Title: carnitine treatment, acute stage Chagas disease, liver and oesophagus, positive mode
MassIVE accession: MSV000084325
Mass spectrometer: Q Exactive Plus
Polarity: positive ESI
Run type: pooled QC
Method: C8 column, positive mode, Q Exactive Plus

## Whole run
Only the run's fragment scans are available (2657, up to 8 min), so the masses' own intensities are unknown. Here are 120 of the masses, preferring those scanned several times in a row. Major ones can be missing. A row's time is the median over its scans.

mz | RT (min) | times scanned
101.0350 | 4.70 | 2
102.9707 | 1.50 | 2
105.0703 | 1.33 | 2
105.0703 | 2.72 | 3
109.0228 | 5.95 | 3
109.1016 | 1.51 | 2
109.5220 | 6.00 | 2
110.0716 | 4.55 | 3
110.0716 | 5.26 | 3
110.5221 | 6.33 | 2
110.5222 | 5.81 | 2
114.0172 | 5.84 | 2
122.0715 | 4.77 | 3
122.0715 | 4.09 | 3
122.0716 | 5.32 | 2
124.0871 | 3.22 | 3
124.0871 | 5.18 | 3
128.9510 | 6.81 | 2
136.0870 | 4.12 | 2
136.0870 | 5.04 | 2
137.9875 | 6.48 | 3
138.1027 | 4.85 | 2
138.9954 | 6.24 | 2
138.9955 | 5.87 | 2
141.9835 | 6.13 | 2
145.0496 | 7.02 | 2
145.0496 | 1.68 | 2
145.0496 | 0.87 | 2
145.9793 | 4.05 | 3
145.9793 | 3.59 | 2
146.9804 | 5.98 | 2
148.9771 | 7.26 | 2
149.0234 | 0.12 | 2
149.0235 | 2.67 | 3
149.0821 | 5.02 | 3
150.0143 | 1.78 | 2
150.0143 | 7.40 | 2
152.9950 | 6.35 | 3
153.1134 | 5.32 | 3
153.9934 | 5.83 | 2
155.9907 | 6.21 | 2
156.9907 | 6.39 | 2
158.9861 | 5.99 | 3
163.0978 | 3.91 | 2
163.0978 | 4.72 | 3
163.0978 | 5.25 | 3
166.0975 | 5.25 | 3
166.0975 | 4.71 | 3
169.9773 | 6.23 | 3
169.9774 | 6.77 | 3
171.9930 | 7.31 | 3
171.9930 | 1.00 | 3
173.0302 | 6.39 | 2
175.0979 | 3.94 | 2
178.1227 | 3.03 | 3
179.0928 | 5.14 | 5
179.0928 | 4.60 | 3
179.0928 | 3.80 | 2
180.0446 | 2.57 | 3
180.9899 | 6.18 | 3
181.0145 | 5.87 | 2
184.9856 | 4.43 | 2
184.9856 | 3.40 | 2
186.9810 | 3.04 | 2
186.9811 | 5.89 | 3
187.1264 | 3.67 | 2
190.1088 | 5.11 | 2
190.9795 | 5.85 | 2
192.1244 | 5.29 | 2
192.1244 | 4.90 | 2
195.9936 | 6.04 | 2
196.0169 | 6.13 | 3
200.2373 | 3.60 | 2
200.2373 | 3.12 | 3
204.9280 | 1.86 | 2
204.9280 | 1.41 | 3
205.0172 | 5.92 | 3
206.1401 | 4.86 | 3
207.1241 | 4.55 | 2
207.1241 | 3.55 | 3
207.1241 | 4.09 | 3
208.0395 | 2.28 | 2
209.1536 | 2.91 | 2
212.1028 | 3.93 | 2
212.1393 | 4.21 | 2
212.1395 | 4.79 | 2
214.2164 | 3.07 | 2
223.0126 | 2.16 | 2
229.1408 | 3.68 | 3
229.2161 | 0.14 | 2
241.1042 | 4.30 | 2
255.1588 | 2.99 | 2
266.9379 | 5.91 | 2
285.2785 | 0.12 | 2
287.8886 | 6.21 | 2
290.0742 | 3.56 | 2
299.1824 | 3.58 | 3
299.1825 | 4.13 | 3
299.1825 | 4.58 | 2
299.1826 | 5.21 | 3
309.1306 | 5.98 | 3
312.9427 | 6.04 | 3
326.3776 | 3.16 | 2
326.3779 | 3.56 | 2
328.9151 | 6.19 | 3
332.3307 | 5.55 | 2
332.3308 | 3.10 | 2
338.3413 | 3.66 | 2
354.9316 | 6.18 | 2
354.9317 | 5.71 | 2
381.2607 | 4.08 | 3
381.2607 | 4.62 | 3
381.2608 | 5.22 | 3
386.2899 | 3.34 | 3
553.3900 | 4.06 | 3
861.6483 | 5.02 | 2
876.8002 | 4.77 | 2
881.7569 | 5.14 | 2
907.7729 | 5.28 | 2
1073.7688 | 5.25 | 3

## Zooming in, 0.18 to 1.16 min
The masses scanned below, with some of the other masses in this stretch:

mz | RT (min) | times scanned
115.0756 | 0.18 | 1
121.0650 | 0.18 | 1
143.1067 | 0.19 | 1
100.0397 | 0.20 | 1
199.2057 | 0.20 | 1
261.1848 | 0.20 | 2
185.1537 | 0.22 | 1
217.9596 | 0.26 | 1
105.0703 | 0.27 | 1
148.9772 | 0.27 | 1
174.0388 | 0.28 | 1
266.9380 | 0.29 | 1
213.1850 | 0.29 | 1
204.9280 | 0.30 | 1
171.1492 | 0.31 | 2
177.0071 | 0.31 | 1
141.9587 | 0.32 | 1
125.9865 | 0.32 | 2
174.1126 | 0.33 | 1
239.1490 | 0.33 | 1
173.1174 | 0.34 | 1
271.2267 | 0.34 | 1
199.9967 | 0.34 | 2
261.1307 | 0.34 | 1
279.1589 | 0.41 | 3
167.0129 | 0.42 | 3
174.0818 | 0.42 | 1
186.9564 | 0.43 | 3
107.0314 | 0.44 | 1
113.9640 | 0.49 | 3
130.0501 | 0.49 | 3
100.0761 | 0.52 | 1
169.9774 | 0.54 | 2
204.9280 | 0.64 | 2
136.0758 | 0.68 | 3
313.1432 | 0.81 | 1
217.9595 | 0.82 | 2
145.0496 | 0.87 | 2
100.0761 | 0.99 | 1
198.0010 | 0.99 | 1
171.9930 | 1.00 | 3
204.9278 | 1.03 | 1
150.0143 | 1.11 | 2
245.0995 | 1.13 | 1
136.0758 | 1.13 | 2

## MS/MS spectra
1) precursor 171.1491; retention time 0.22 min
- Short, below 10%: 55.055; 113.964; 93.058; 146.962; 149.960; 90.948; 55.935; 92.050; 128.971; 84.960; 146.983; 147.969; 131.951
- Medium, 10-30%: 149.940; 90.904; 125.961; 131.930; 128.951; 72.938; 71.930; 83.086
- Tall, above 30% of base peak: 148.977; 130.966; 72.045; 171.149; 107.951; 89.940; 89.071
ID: Best ion formula, uncertain: C9H19N2O+. Some main peaks are unassigned, so the spectrum may be mixed.

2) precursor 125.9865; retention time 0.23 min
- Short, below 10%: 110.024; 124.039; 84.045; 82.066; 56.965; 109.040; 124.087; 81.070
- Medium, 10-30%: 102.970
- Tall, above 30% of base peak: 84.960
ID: Reads as calcium adduct ion (CaC3H4NO2+). (p = 0.65)

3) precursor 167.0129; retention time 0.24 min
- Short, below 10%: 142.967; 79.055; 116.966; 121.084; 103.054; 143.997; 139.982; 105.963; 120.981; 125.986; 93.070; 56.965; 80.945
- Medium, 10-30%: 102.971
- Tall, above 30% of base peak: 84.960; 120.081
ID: Reads as calcium adduct ion (CaC5H7N2O2+). A better scan would help confirm this. (p = 0.84)

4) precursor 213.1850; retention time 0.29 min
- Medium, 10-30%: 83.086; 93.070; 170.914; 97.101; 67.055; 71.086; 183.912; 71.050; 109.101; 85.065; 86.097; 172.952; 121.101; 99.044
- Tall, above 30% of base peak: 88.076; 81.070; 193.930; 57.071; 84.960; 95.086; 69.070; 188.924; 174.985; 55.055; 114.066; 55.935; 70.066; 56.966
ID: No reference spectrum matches. Formula: undetermined. By mass alone: 109.101 C8H13+, 99.044 C5H7O2+, 97.101 C7H13+, 95.086 C7H11+, 85.065 C5H9O+, 83.086 C6H11+, 81.070 C6H9+, 71.086 C5H11+, 71.050 C4H7O+, 69.070 C5H9+, 67.055 C5H7+, 57.071 C4H9+, 55.055 C4H7+.

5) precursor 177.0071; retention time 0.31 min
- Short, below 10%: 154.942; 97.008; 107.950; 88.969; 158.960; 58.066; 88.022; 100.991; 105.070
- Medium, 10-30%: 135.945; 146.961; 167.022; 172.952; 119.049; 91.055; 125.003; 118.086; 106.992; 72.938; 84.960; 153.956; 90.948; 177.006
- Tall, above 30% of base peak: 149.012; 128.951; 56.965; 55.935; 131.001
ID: Reads as iron adduct ion (FeC2H9N4O2+). (p = 0.94)

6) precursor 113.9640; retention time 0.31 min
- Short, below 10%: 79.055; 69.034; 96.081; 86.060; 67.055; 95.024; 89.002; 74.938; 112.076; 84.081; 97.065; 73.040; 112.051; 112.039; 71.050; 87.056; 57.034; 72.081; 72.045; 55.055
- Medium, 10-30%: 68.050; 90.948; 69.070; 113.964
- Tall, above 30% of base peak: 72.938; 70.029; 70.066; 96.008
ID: Reads as iron adduct ion (FeC2H4NO+). A better scan would help confirm this. (p = 0.93)

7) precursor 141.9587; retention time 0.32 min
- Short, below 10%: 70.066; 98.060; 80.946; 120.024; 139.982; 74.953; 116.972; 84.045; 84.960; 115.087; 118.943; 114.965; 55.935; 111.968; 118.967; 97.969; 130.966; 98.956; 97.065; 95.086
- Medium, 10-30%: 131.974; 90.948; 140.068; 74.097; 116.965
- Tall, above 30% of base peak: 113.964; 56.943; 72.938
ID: Reads as iron adduct ion (FeC3H4NO2+). (p = 0.97)

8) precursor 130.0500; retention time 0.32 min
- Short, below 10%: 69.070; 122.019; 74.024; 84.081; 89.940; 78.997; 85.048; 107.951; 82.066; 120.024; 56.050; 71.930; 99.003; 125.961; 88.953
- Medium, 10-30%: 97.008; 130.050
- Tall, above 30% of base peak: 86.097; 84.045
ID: Composition C5H8NO3+; not identified further. Some main peaks are unassigned, so the spectrum may be mixed.

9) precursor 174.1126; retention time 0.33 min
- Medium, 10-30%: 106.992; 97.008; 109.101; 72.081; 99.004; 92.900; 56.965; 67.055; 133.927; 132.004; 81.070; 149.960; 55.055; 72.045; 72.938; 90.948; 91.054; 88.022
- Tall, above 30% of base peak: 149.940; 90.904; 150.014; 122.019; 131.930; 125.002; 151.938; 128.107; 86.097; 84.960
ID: Best ion formula, uncertain: C8H16NO3+. The call may need more than this one scan. Some main peaks are unassigned, so the spectrum may be mixed.

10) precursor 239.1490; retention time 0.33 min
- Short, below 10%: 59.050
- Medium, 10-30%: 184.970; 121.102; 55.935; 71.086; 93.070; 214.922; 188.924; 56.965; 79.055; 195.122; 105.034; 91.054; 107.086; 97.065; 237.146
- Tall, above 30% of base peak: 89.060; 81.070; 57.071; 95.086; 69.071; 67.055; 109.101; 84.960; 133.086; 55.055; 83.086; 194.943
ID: Best ion formula, uncertain: C10H23O6+. (p = 0.72).
Chance of each structure for C10H22O6 [M+H]+: pentaethylene glycol, OCCOCCOCCOCCOCCO (0.18) | none of these (0.82)
Assigned peaks: 55.055 C4H7+ | 57.071 C4H9+ | 59.050 C3H7O+ | 67.055 C5H7+ | 69.071 C5H9+ | 71.086 C5H11+ | 79.055 C6H7+ | 81.070 C6H9+ | 83.086 C6H11+ | 89.060 C4H9O2+ | 91.054 C7H7+ | 93.070 C7H9+ | 95.086 C7H11+ | 97.065 C6H9O+ | 105.034 C7H5O+ | 107.086 C8H11+ | 109.101 C8H13+ | 121.102 C9H13+ | 133.086 C6H13O3+ | 195.122 C8H19O5+

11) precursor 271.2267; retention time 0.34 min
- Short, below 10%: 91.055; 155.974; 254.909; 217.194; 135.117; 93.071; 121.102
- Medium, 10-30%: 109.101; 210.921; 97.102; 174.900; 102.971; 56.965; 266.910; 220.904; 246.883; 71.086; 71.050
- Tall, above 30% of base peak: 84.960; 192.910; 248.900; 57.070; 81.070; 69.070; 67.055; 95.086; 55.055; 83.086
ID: Best ion formula, uncertain: C16H31O3+. Some main peaks are unassigned, so the spectrum may be mixed.

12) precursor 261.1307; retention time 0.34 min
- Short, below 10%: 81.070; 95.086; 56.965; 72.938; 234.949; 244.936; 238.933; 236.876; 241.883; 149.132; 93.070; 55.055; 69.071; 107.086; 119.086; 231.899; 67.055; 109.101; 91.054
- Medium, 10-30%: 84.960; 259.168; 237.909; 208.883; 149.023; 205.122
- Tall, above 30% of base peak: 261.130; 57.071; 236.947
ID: Best ion formula, uncertain: C10H22NaO6+. Another ion of the same compound would help confirm this.

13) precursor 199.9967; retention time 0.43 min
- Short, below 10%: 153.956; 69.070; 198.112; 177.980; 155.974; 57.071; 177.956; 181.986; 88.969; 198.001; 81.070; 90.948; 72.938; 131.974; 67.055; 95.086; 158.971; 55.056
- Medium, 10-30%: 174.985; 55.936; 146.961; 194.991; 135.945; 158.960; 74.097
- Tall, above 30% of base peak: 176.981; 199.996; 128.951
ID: Reads as iron adduct ion (FeC2H9N4O2Na+). (p = 0.93)

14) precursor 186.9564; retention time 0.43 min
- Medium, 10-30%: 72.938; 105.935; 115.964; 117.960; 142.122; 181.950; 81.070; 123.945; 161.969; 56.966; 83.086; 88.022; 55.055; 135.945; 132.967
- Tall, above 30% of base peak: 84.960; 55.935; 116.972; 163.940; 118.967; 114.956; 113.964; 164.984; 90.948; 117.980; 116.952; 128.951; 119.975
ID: Reads as inorganic or metal-containing ion. (p = 0.80)

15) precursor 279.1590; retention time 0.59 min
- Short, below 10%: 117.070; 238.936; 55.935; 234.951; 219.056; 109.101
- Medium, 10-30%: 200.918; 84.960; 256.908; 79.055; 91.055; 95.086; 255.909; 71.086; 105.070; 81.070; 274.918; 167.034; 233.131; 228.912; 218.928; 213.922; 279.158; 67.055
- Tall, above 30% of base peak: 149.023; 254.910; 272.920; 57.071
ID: Composition C16H23O4+; not identified further. (p = 1.00).
Chance of each structure for C16H22O4 [M+H]+: Dibutyl phthalate, CCCCOC(=O)c1ccccc1C(=O)OCCCC (0.07) | Octyl hydrogen phthalate, CCCCCCCCOC(=O)c1ccccc1C(=O)O (0.04) | none of these (0.89)
Assigned peaks: 57.071 C4H9+ | 67.055 C5H7+ | 71.086 C5H11+ | 79.055 C6H7+ | 81.070 C6H9+ | 91.055 C7H7+ | 95.086 C7H11+ | 105.070 C8H9+ | 109.101 C8H13+ | 117.070 C9H9+ | 149.023 C8H5O3+ | 167.034 C8H7O4+ | 279.158 C16H23O4+ precursor

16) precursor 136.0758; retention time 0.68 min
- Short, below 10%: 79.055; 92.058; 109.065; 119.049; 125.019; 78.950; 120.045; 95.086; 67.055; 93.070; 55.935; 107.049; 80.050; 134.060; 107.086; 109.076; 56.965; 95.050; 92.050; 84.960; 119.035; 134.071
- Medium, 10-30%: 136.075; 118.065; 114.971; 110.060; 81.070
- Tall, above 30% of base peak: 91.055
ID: Composition C8H10NO+; not identified further. (p = 1.00).
Assigned peaks: 67.055 C5H7+ | 79.055 C6H7+ | 80.050 C5H6N+ | 81.070 C6H9+ | 91.055 C7H7+ | 93.070 C7H9+ | 107.049 C7H7O+ | 109.065 C7H9O+ | 110.060 C6H8NO+ | 118.065 C8H8N+ | 119.049 C8H7O+ | 120.045 C7H6NO+ | 136.075 C8H10NO+ precursor

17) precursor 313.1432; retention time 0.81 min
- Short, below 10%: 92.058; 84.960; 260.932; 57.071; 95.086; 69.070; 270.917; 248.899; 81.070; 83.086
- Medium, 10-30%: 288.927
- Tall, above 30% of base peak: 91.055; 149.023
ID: [M+H]+ of C19H20O4: Benzyl butyl phthalate, CCCCOC(=O)c1ccccc1C(=O)OCc1ccccc1, or an isomer much like it. (p = 0.92). Class: Benzene and substituted derivatives.
Chance of each structure for C19H20O4 [M+H]+: Benzyl butyl phthalate, CCCCOC(=O)c1ccccc1C(=O)OCc1ccccc1 (0.45) | none of these (0.55)
Assigned peaks: 57.071 C4H9+ | 69.070 C5H9+ | 91.055 C7H7+ | 95.086 C7H11+ | 149.023 C8H5O3+

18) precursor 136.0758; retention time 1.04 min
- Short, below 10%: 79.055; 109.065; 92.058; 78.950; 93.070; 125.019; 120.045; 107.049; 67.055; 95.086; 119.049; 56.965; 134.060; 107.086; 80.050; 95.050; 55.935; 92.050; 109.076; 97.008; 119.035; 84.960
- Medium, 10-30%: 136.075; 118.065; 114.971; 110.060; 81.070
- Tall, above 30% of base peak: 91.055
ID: Composition C8H10NO+; not identified further. (p = 1.00).
Assigned peaks: 67.055 C5H7+ | 79.055 C6H7+ | 80.050 C5H6N+ | 81.070 C6H9+ | 91.055 C7H7+ | 93.070 C7H9+ | 95.050 C6H7O+ | 107.049 C7H7O+ | 109.065 C7H9O+ | 110.060 C6H8NO+ | 118.065 C8H8N+ | 119.049 C8H7O+ | 120.045 C7H6NO+ | 136.075 C8H10NO+ precursor

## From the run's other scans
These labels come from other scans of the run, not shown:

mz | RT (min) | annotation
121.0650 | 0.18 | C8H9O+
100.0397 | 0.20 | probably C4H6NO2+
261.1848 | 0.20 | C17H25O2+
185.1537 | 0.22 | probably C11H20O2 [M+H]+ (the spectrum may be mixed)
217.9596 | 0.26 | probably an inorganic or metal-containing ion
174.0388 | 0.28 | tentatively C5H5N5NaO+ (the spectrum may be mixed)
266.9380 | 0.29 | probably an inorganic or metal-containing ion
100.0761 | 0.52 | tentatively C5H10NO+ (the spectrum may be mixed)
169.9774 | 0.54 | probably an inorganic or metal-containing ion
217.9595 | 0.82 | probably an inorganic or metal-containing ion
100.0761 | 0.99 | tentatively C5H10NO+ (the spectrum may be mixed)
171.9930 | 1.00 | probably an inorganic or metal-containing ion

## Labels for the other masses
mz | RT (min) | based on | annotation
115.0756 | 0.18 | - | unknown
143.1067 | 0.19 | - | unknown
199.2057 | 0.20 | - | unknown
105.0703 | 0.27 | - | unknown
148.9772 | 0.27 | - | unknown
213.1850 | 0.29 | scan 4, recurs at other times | unknown (perhaps background, or a peak's tail)
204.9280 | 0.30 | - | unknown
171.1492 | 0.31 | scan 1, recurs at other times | tentatively C9H19N2O+ (the spectrum may be mixed) (perhaps background, or a peak's tail)
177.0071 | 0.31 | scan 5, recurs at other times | probably an iron adduct ion (perhaps background, or a peak's tail)
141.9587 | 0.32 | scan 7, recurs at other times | probably an iron adduct ion (perhaps background, or a peak's tail)
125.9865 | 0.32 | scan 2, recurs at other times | probably a calcium adduct ion (perhaps background, or a peak's tail)
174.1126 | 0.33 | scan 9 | tentatively C8H16NO3+ (the spectrum may be mixed)
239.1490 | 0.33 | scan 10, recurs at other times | tentatively C10H23O6+ (perhaps background, or a peak's tail)
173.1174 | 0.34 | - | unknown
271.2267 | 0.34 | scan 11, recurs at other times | tentatively C16H31O3+ (the spectrum may be mixed) (perhaps background, or a peak's tail)
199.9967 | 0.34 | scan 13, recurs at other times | probably an iron adduct ion (perhaps background, or a peak's tail)
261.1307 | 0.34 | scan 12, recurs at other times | tentatively C10H22NaO6+ (perhaps background, or a peak's tail)
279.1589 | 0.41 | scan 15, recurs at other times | C16H23O4+ (perhaps background, or a peak's tail)
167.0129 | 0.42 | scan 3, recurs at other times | probably a calcium adduct ion (perhaps background, or a peak's tail)
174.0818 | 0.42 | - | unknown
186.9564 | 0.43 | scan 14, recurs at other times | probably an inorganic or metal-containing ion (perhaps background, or a peak's tail)
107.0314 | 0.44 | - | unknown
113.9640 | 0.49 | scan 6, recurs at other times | probably an iron adduct ion (perhaps background, or a peak's tail)
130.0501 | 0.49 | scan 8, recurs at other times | probably C5H8NO3+ (the spectrum may be mixed) (perhaps background, or a peak's tail)
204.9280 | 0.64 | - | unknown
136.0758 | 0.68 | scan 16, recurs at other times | C8H10NO+ (perhaps background, or a peak's tail)
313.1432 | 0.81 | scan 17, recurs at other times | Benzyl butyl phthalate or an isomer, C19H20O4 [M+H]+, usually a lab contaminant (perhaps background, or a peak's tail)
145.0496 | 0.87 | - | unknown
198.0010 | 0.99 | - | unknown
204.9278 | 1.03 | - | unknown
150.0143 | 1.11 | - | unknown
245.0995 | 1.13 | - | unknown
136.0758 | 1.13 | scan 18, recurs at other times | C8H10NO+ (perhaps background, or a peak's tail)